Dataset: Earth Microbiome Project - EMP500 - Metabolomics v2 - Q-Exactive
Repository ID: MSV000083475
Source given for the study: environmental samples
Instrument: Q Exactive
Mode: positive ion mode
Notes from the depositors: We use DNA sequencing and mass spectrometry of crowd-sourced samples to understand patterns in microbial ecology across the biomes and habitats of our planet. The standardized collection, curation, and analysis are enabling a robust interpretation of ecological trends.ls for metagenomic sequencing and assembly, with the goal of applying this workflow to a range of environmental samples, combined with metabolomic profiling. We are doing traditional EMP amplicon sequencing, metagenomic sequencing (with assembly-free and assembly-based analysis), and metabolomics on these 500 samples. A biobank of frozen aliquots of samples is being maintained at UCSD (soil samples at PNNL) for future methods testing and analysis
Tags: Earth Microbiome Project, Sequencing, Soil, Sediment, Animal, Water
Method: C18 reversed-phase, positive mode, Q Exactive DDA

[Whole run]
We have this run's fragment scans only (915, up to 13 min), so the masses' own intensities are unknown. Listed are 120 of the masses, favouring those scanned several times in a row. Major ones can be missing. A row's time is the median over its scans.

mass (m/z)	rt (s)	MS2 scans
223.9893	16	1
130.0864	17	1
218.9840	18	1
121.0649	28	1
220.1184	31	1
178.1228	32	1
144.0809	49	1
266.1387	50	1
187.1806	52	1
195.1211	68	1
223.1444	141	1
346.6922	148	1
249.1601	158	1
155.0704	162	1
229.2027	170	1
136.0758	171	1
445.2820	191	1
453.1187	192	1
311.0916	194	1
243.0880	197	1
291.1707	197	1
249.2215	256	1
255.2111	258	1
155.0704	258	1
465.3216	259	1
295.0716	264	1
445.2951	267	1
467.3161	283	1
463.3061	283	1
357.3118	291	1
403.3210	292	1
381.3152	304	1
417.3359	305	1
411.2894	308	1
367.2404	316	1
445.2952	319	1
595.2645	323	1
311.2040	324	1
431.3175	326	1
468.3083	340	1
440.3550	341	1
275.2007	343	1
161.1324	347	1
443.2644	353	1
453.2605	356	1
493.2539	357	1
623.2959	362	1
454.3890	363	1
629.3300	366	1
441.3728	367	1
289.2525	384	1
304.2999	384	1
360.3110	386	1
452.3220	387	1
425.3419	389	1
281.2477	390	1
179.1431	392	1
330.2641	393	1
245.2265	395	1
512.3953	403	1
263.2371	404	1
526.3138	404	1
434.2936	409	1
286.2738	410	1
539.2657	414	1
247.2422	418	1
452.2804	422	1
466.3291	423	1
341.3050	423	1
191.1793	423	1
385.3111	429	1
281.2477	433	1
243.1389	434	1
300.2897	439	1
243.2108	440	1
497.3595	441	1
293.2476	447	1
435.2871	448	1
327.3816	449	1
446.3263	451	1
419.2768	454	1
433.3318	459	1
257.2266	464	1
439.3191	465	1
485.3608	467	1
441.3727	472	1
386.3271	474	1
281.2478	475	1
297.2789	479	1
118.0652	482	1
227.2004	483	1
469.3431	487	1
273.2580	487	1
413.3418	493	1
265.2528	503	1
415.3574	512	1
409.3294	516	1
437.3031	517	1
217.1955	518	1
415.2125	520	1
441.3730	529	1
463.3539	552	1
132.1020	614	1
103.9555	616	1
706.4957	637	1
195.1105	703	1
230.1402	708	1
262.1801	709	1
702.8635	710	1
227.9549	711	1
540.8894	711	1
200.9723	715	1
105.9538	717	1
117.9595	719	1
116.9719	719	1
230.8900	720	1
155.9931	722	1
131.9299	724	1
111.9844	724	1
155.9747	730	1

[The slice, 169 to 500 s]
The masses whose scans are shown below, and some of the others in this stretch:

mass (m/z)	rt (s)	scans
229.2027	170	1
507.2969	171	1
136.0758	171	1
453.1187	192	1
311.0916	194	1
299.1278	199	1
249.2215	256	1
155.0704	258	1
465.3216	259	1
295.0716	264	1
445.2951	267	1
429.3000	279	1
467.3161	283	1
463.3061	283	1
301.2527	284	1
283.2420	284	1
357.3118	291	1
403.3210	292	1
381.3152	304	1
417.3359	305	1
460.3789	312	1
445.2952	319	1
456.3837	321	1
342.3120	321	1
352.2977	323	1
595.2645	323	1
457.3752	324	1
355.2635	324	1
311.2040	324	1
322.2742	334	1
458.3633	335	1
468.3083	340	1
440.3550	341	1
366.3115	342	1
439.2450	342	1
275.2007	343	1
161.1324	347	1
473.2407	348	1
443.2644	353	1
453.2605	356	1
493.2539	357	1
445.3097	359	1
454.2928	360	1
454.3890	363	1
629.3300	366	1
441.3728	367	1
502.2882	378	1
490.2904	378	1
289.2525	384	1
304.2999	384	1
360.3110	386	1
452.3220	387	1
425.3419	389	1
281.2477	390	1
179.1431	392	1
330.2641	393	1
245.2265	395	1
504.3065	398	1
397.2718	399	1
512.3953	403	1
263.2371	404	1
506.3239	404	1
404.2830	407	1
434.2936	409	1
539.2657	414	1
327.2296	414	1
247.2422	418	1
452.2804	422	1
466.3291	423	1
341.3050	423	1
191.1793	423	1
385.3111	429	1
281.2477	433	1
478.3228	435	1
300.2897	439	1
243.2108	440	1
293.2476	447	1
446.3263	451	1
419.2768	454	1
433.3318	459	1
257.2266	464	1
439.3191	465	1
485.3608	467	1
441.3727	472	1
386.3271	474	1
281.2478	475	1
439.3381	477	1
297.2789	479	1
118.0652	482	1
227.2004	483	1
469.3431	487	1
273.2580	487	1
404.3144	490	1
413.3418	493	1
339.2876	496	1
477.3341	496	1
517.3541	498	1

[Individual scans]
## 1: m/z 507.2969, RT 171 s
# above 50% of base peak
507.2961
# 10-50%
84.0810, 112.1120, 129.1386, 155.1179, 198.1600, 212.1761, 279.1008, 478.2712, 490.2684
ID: Tentative composition C29H39N4O4+. Confidence 0.56.
Annotated peaks: 84.0810 = C5H10N+; 112.1120 = C7H14N+; 129.1386 = C7H17N2+; 155.1179 = C8H15N2O+; 198.1600 = C10H20N3O+; 212.1761 = C11H22N3O+; 279.1008 = C18H15O3+; 478.2712 = C28H36N3O4+; 507.2961 = C29H39N4O4+ precursor

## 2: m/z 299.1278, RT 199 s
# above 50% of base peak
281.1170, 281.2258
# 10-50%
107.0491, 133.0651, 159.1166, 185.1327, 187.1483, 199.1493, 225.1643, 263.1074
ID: Tentative composition C18H19O4+. Confidence 0.86.
Annotated peaks: 107.0491 = C7H7O+; 133.0651 = C9H9O+; 159.1166 = C12H15+; 185.1327 = C14H17+; 263.1074 = C18H15O2+; 281.1170 = C18H17O3+

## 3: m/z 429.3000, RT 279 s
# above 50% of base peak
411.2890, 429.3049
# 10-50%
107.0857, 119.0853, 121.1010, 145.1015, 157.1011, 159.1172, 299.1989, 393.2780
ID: Ion formula C27H41O4+; adduct and structure open. Confidence 0.98.
Annotated peaks: 107.0857 = C8H11+; 119.0853 = C9H11+; 145.1015 = C11H13+; 157.1011 = C12H13+; 159.1172 = C12H15+; 393.2780 = C27H37O2+; 411.2890 = C27H39O3+; 429.3049 = C27H41O4+ precursor
Structure candidates for C27H42O5 [M+H-H2O]+, most likely first: 10% C#CCOC(=O)CCC(C)C1CCC2C3C(O)CC4CC(O)CCC4(C)C3CC(O)C12C; 90% none of these

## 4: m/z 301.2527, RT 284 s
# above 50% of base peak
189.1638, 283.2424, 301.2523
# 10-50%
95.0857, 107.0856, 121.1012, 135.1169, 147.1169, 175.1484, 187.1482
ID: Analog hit: Androsterone | CC12CCC3C(CCC4CC(O)CCC43C)C1CCC2=O | [M+H-H2O]+ | delta +28.0313 | +C2H4. (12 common, 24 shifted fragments) Ion formula C21H33O+.
Annotated peaks: 95.0857 = C7H11+; 107.0856 = C8H11+; 135.1169 = C10H15+; 147.1169 = C11H15+; 175.1484 = C13H19+; 187.1482 = C14H19+; 189.1638 = C14H21+; 283.2424 = C21H31+; 301.2523 = C21H33O+ precursor

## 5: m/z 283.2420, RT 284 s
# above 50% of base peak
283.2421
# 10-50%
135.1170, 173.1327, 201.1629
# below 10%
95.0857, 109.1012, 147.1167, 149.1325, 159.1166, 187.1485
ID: Ion formula C21H31+; adduct and structure open. Confidence 0.95.
Annotated peaks: 95.0857 = C7H11+; 109.1012 = C8H13+; 135.1170 = C10H15+; 147.1167 = C11H15+; 149.1325 = C11H17+; 159.1166 = C12H15+; 173.1327 = C13H17+; 187.1485 = C14H19+; 201.1629 = C15H21+; 283.2421 = C21H31+ precursor
Structure candidates for C21H34O2 [M+H-2H2O]+, most likely first: 16% C=CC1CCC2C3C(O)CC4CC(O)CCC4(C)C3CCC12C; 9% C=CC1CCC2C3CCC4CC(O)CCC4(C)C3CC(O)C12C; 75% none of these

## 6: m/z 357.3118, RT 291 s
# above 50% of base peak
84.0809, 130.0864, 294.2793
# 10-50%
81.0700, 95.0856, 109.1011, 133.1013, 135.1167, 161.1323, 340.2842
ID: C20H41N2O3+; most likely C20H40N2O3 as [M+H]+. No structure assigned. Confidence 0.73.
Annotated peaks: 81.0700 = C6H9+; 84.0809 = C5H10N+; 95.0856 = C7H11+; 109.1011 = C8H13+; 130.0864 = C6H12NO2+; 133.1013 = C10H13+; 135.1167 = C10H15+; 161.1323 = C12H17+; 294.2793 = C19H36NO+; 340.2842 = C20H38NO3+
Structure candidates for C20H40N2O3 [M+H]+, most likely first: 10% N6-myristoyl lysine, CCCCCCCCCCCCCC(=O)NCCCCC(N)C(=O)O; 90% none of these

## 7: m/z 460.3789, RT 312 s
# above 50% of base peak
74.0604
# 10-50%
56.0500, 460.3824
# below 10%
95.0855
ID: Ion formula C29H50NO3+; adduct and structure open. Confidence 0.91.
Annotated peaks: 56.0500 = C3H6N+; 74.0604 = C3H8NO+; 460.3824 = C29H50NO3+ precursor
Structure candidates for C29H49NO3 [M+H]+, most likely first: 11% COC1CC2CC(C)CCC2(C)C2CCC3(C)C(C(C)CCC(=O)NCC(C)=O)CCC3C12; 10% CCC1CC2C3CCC(C(C)CCC(=O)NCC(C)=O)C3(C)CCC2C2(C)CCC(O)CC12; 79% none of these

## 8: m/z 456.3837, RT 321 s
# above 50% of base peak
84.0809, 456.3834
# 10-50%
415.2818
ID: Low-mass fragments fit 84.0809 C5H10N+. Possible markers: 84.0809 (lysine or pipecolate immonium). Tentative formulas, best first: C30H50NO2+, score 0.80. Top candidate: [M+H]+ of C30H49NO2.

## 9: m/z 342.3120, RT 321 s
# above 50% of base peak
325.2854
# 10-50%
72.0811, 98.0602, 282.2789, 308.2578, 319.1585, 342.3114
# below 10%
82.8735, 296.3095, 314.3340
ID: Tentative composition C19H40N3O2+. Confidence 0.80.
Annotated peaks: 72.0811 = C4H10N+; 98.0602 = C5H8NO+; 282.2789 = C18H36NO+; 325.2854 = C19H37N2O2+; 342.3114 = C19H40N3O2+ precursor

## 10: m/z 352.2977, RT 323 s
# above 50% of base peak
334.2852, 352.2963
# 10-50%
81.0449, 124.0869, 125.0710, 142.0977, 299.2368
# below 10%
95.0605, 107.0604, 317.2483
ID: C20H38N3O2+; most likely C20H37N3O2 as [M+H]+. No structure assigned. Confidence 0.98.
Annotated peaks: 81.0449 = C4H5N2+; 95.0605 = C5H7N2+; 107.0604 = C6H7N2+; 124.0869 = C6H10N3+; 125.0710 = C6H9N2O+; 142.0977 = C6H12N3O+; 334.2852 = C20H36N3O+; 352.2963 = C20H38N3O2+ precursor
Structure candidates for C20H37N3O2 [M+H]+, most likely first: 21% CCCCCCCCCCCCCC(=O)NC(CO)Cc1cnc[nH]1 (in silico); 79% none of these

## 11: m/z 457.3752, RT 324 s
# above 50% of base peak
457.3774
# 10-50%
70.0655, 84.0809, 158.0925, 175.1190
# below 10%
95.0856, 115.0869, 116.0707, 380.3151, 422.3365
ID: C24H49N4O4+; most likely C24H48N4O4 as [M+H]+. No structure assigned. Confidence 0.94. Class: Carboxylic acids and derivatives.
Annotated peaks: 70.0655 = C4H8N+; 84.0809 = C5H10N+; 95.0856 = C7H11+; 115.0869 = C5H11N2O+; 116.0707 = C5H10NO2+; 158.0925 = C6H12N3O2+; 175.1190 = C6H15N4O2+; 457.3774 = C24H49N4O4+ precursor
Structure candidates for C24H48N4O4 [M+H]+, most likely first: 8% CCCCCCCCCCCCCCCC(O)CC(=O)NC(CCCNC(=N)N)C(=O)O (in silico); 7% CCCCCCC(O)CCCCCCCCCCC(=O)NC(CCCNC(=N)N)C(=O)O (in silico); 85% none of these

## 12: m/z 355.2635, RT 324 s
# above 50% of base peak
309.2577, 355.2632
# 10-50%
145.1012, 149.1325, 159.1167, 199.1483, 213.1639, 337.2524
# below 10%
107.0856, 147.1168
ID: Neutral formula C24H38O4 ([M+H-2H2O]+); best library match 12-Ketolithocholic acid, SMILES CC(CCC(=O)O)C1CCC2C3CCC4CC(O)CCC4(C)C3CC(=O)C12C. Alternative with the same formula: CC(C=CC(=O)O)C1CCC2C3CCC4CC(O)CCC4(C)C3CC(O)C12C. (Steroids and steroid derivatives).
Annotated peaks: 107.0856 = C8H11+; 145.1012 = C11H13+; 147.1168 = C11H15+; 149.1325 = C11H17+; 159.1167 = C12H15+; 199.1483 = C15H19+; 213.1639 = C16H21+; 309.2577 = C23H33+; 337.2524 = C24H33O+; 355.2632 = C24H35O2+ precursor

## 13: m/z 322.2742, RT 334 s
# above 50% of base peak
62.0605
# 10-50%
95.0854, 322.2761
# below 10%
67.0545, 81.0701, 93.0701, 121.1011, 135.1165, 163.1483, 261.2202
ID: N-acylethanolamine; NAE 18:3; C20H35NO2; [M+H]+.
Annotated peaks: 62.0605 = C2H8NO+; 67.0545 = C5H7+; 81.0701 = C6H9+; 93.0701 = C7H9+; 95.0854 = C7H11+; 135.1165 = C10H15+; 163.1483 = C12H19+; 322.2761 = C20H36NO2+ precursor

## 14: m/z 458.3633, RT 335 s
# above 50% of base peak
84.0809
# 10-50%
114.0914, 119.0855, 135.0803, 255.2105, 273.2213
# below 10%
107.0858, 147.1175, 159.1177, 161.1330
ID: Tentative composition C29H48NO3+. Confidence 0.54.
Annotated peaks: 84.0809 = C5H10N+; 107.0858 = C8H11+; 114.0914 = C6H12NO+; 119.0855 = C9H11+; 135.0803 = C9H11O+; 255.2105 = C19H27+; 273.2213 = C19H29O+
Structure candidates for C29H47NO3 [M+H]+, most likely first: 41% CC(=O)N1CC(C)CCC12OC1CC3C4CCC5CC(O)CCC5(C)C4CCC3(C)C1C2C; 3% CC(=O)OC1CCC2(C)C(CCC3C2CCC2(C)C3CC3OC4(CCC(C)CN4)C(C)C32)C1; 56% none of these

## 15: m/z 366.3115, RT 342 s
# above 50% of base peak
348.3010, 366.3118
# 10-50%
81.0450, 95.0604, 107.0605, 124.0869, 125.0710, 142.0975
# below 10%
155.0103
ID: C21H40N3O2+; most likely C21H39N3O2 as [M+H]+. No structure assigned. Confidence 0.99.
Annotated peaks: 81.0450 = C4H5N2+; 95.0604 = C5H7N2+; 107.0605 = C6H7N2+; 124.0869 = C6H10N3+; 125.0710 = C6H9N2O+; 142.0975 = C6H12N3O+; 348.3010 = C21H38N3O+; 366.3118 = C21H40N3O2+ precursor
Structure candidates for C21H39N3O2 [M+H]+, most likely first: 17% CCCCCCCCCCCCCCC(=O)NC(CO)Cc1cnc[nH]1 (in silico); 83% none of these

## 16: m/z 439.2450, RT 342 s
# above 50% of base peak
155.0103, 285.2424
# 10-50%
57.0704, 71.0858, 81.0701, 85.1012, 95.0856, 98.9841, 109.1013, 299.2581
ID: Ion formula C20H40O8P+; adduct and structure open. Confidence 0.97. Class: Glycerophospholipids.
Annotated peaks: 57.0704 = C4H9+; 71.0858 = C5H11+; 81.0701 = C6H9+; 85.1012 = C6H13+; 95.0856 = C7H11+; 98.9841 = H4O4P+; 109.1013 = C8H13+; 155.0103 = C3H8O5P+; 285.2424 = C17H33O3+; 299.2581 = C18H35O3+

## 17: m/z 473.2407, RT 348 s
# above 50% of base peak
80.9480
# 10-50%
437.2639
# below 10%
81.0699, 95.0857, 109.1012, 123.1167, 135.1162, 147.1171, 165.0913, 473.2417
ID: Losses from the precursor: HCl to 437.2639. Low-mass fragments fit 165.0913 C10H13O2+.

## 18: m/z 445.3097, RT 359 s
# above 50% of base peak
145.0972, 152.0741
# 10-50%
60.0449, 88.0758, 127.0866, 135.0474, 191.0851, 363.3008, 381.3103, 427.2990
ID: Tentative composition C23H45N2O4S+. Confidence 0.84.
Annotated peaks: 60.0449 = C2H6NO+; 88.0758 = C4H10NO+; 127.0866 = C6H11N2O+; 135.0474 = C5H11O2S+; 145.0972 = C6H13N2O2+; 152.0741 = C5H14NO2S+; 363.3008 = C22H39N2O2+; 381.3103 = C22H41N2O3+; 427.2990 = C23H43N2O3S+

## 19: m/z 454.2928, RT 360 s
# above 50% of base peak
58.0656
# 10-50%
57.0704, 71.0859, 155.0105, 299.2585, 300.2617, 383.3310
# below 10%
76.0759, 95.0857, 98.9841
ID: C21H45NO7P+; most likely C21H44NO7P as [M+H]+. No structure assigned. Confidence 0.94. Class: Glycerophospholipids.
Annotated peaks: 57.0704 = C4H9+; 58.0656 = C3H8N+; 71.0859 = C5H11+; 76.0759 = C3H10NO+; 95.0857 = C7H11+; 98.9841 = H4O4P+; 155.0105 = C3H8O5P+; 299.2585 = C18H35O3+
Structure candidates for C21H44NO7P [M+H]+, most likely first: 14% CCC(C)CCCCCCCCCCC(=O)OCC(O)COP(=O)(O)OCCNC; 12% CCCCCCCCCCCCCCC(=O)OCC(O)COP(=O)(O)OCCNC (in silico); 74% none of these

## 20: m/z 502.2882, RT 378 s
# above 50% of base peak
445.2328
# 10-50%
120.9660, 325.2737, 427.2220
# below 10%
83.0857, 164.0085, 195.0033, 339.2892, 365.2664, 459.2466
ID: C23H46NNaO7P+; most likely C23H46NO7P as [M+Na]+. No structure assigned. Confidence 0.95. Class: Glycerophospholipids.
Annotated peaks: 195.0033 = C3H9NaO6P+; 325.2737 = C20H37O3+; 427.2220 = C20H37NaO6P+; 445.2328 = C20H39NaO7P+
Structure candidates for C23H46NO7P [M+Na]+, most likely first: 12% CCCCCCCC=CCCCCCCCC(=O)OCC(O)COP(=O)(O)OCCNC (in silico); 5% CCCCCCC1CC1CCCCCCCC(=O)OCC(O)COP(=O)(O)OCCNC (in silico); 83% none of these

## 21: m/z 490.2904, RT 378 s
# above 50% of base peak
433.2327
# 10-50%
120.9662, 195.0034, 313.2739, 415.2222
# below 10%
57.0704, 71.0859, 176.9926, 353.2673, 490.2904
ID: C22H46NNaO7P+; most likely C22H46NO7P as [M+Na]+. No structure assigned. Confidence 0.97. Class: Glycerophospholipids.
Annotated peaks: 176.9926 = C3H7NaO5P+; 195.0034 = C3H9NaO6P+; 313.2739 = C19H37O3+; 415.2222 = C19H37NaO6P+; 433.2327 = C19H39NaO7P+; 490.2904 = C22H46NNaO7P+ precursor
Structure candidates for C22H46NO7P [M+Na]+, most likely first: 18% CCCCCCCCCCCCCCCC(=O)OCC(O)COP(=O)(O)OCCNC (in silico); 82% none of these

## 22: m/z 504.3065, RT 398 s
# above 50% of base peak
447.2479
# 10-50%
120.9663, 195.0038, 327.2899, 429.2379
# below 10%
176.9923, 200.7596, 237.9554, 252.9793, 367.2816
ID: C23H48NNaO7P+; most likely C23H48NO7P as [M+Na]+. No structure assigned. Confidence 0.97. Class: Glycerophospholipids.
Annotated peaks: 176.9923 = C3H7NaO5P+; 195.0038 = C3H9NaO6P+; 327.2899 = C20H39O3+; 429.2379 = C20H39NaO6P+; 447.2479 = C20H41NaO7P+
Structure candidates for C23H48NO7P [M+Na]+, most likely first: 21% CCCCCCCCCCCCCCCCC(=O)OCC(O)COP(=O)(O)OCCNC (in silico); 79% none of these

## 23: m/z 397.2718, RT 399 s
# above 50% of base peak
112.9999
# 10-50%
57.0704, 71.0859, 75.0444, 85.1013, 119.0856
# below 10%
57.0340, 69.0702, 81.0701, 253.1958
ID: C19H42O6P+; most likely C19H41O6P as [M+H]+. No structure assigned. Confidence 0.92. Class: Glycerophospholipids.
Annotated peaks: 57.0340 = C3H5O+; 57.0704 = C4H9+; 71.0859 = C5H11+; 75.0444 = C3H7O2+; 85.1013 = C6H13+; 112.9999 = CH6O4P+; 119.0856 = C9H11+
Structure candidates for C19H41O6P [M+H]+, most likely first: 13% CCCCCCCCCCCCCCCOCC(O)COP(=O)(O)OC (in silico); 87% none of these

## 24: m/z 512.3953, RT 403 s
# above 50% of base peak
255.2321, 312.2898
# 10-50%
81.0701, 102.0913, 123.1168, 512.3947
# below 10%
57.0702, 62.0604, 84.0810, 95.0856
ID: Tentative composition C29H54NO6+. Confidence 0.77.
Annotated peaks: 81.0701 = C6H9+; 84.0810 = C5H10N+; 102.0913 = C5H12NO+; 123.1168 = C9H15+; 255.2321 = C16H31O2+; 312.2898 = C19H38NO2+; 512.3947 = C29H54NO6+ precursor

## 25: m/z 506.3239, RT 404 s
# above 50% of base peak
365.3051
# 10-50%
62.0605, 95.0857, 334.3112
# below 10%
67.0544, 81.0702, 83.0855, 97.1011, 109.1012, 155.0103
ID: Lipid: LPE 20:2 (C25H48NO7P, [M+H]+). Double-bond position and branching are not determined.
Annotated peaks: 62.0605 = C2H8NO+; 67.0544 = C5H7+; 81.0702 = C6H9+; 83.0855 = C6H11+; 95.0857 = C7H11+; 97.1011 = C7H13+; 109.1012 = C8H13+; 155.0103 = C3H8O5P+; 334.3112 = C22H40NO+; 365.3051 = C23H41O3+

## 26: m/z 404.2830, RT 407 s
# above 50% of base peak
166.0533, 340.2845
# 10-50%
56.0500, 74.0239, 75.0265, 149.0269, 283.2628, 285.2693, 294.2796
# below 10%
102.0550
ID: C21H42NO4S+; most likely C21H41NO4S as [M+H]+. No structure assigned. Confidence 0.98. Class: Carboxylic acids and derivatives.
Annotated peaks: 56.0500 = C3H6N+; 74.0239 = C2H4NO2+; 75.0265 = C3H7S+; 102.0550 = C4H8NO2+; 149.0269 = C5H9O3S+; 166.0533 = C5H12NO3S+; 283.2628 = C18H35O2+; 294.2796 = C19H36NO+; 340.2845 = C20H38NO3+
Structure candidates for C21H41NO4S [M+H]+, most likely first: 16% 2-(hexadecanoylamino)-4-methylsulfinylbutanoic acid, CCCCCCCCCCCCCCCC(=O)NC(CCS(C)=O)C(=O)O (in silico); 84% none of these

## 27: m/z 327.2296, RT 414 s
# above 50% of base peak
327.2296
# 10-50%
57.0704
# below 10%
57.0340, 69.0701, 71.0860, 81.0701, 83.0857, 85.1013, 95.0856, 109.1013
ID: Ion formula C20H32NaO2+; adduct and structure open. Another ion of the same compound would help confirm this. Confidence 0.95.
Annotated peaks: 57.0340 = C3H5O+; 57.0704 = C4H9+; 69.0701 = C5H9+; 71.0860 = C5H11+; 81.0701 = C6H9+; 83.0857 = C6H11+; 85.1013 = C6H13+; 95.0856 = C7H11+; 109.1013 = C8H13+; 327.2296 = C20H32NaO2+ precursor

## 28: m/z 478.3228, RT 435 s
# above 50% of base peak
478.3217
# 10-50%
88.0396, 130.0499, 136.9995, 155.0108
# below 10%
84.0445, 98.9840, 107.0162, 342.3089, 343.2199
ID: Low-mass fragments fit 130.0499 C5H8NO3+, 88.0396 C3H6NO2+, 84.0445 C4H6NO+. Possible markers: 84.0445 (glutamate or glutamine fragment).

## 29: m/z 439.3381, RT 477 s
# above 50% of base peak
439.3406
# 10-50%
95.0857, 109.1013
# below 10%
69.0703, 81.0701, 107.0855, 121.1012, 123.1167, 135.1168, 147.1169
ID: Low-mass fragments fit 147.1169 C11H15+, 135.1168 C10H15+, 123.1167 C9H15+, 109.1013 C8H13+, 107.0855 C8H11+, 95.0857 C7H11+, 81.0701 C6H9+, 69.0703 C5H9+. Tentative formulas, best first: C21H47N2O7+, score 0.11.

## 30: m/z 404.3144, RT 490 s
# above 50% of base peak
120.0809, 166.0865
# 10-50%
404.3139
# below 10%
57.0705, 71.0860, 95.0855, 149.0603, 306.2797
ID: Likely Phe-C16:0, CCCCCCCCCCCCCCCC(=O)NC(Cc1ccccc1)C(=O)O or a close isomer (C25H41NO3, [M+H]+). Confidence 0.83. Class: Carboxylic acids and derivatives.
Annotated peaks: 120.0809 = C8H10N+; 166.0865 = C9H12NO2+; 404.3139 = C25H42NO3+ precursor

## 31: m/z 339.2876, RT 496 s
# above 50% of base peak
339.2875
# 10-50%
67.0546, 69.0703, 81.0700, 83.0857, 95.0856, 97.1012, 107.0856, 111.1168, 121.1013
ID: Low-mass fragments fit 111.1168 C8H15+, 107.0856 C8H11+, 97.1012 C7H13+, 95.0856 C7H11+, 83.0857 C6H11+, 81.0700 C6H9+, 69.0703 C5H9+, 67.0546 C5H7+.

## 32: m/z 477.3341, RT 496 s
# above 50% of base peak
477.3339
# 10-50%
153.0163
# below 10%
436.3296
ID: Tentative composition C30H46NaO3+. Another ion of the same compound would help confirm this.

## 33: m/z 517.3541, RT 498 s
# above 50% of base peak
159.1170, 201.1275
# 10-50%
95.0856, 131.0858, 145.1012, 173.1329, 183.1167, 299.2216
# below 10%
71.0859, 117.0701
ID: Tentative composition C31H49O6+. Confidence 0.67.
Annotated peaks: 71.0859 = C5H11+; 95.0856 = C7H11+; 117.0701 = C9H9+; 131.0858 = C10H11+; 145.1012 = C11H13+; 159.1170 = C12H15+; 173.1329 = C13H17+; 183.1167 = C14H15+; 201.1275 = C14H17O+; 299.2216 = C17H31O4+

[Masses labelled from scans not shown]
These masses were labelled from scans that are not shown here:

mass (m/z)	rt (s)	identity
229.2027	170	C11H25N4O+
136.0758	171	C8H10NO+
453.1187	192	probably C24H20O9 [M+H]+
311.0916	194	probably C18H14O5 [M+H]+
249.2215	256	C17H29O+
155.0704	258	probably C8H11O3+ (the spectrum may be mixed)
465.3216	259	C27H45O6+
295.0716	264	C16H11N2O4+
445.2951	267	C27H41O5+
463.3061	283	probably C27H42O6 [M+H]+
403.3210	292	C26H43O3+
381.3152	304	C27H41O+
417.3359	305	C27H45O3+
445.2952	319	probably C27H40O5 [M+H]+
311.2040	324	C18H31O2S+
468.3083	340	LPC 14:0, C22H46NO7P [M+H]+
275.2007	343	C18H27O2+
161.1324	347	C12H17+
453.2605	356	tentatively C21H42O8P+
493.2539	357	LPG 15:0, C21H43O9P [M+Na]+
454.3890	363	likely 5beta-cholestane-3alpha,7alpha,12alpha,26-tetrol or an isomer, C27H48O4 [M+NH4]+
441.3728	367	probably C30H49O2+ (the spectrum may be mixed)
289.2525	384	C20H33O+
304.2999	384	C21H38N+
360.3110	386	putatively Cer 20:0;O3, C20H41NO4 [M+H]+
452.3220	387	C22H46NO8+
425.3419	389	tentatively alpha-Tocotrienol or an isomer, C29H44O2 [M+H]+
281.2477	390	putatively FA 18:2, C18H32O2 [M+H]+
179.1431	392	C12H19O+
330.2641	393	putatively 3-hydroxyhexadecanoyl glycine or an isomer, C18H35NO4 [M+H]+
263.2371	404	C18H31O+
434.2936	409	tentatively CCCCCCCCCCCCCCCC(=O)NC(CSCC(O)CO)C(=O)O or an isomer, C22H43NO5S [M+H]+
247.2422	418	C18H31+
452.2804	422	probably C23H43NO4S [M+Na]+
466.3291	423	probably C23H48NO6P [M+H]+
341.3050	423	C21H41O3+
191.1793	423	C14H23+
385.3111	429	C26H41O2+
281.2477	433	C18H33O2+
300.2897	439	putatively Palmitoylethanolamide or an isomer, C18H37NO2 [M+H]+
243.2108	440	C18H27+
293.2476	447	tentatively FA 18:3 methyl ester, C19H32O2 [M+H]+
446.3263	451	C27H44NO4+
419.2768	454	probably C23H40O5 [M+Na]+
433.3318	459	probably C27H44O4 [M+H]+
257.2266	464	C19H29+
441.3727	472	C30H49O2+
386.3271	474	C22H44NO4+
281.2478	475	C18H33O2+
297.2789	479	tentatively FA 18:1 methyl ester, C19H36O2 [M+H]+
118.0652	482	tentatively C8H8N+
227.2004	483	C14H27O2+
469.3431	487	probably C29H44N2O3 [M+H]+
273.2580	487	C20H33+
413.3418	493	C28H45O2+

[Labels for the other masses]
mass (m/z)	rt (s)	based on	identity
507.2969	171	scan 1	tentatively C29H39N4O4+
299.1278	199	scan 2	tentatively C18H19O4+
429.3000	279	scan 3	C27H41O4+
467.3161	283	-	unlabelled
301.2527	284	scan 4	C21H33O+
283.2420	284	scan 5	C21H31+
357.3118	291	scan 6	probably C20H40N2O3 [M+H]+
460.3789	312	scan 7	C29H50NO3+
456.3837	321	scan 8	unlabelled
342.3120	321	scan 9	tentatively C19H40N3O2+
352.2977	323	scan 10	probably C20H37N3O2 [M+H]+
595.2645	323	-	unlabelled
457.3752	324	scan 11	probably C24H48N4O4 [M+H]+
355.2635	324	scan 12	putatively 12-Ketolithocholic acid or an isomer, C24H38O4 [M+H-2H2O]+
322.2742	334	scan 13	NAE 18:3, C20H35NO2 [M+H]+
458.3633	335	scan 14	tentatively C29H48NO3+
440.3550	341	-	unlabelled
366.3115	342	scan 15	probably C21H39N3O2 [M+H]+
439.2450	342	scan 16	C20H40O8P+
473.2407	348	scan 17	unlabelled
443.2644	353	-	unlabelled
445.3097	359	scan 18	tentatively C23H45N2O4S+
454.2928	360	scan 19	probably C21H44NO7P [M+H]+
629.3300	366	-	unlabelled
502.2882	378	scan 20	probably C23H46NO7P [M+Na]+
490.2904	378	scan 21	probably C22H46NO7P [M+Na]+
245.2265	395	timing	probably [M+H-2H2O]+ of the molecule that gives 281.2477 (putatively FA 18:2)
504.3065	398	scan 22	probably C23H48NO7P [M+Na]+
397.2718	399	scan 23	probably C19H41O6P [M+H]+
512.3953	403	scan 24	tentatively C29H54NO6+
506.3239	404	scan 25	LPE 20:2, C25H48NO7P [M+H]+
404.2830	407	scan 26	probably C21H41NO4S [M+H]+
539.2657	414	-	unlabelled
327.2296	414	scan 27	probably C20H32NaO2+
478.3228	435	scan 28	unlabelled
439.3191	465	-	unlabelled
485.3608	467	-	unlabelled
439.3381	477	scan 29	unlabelled
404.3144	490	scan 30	likely Phe-C16:0 or an isomer, C25H41NO3 [M+H]+
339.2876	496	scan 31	unlabelled
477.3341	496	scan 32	tentatively C30H46NaO3+
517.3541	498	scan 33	tentatively C31H49O6+

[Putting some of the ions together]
- At 390 s, 2 masses probably come from one molecule, putatively FA 18:2 (C18H32O2): 281.2477 [M+H]+ and 245.2265 [M+H-2H2O]+.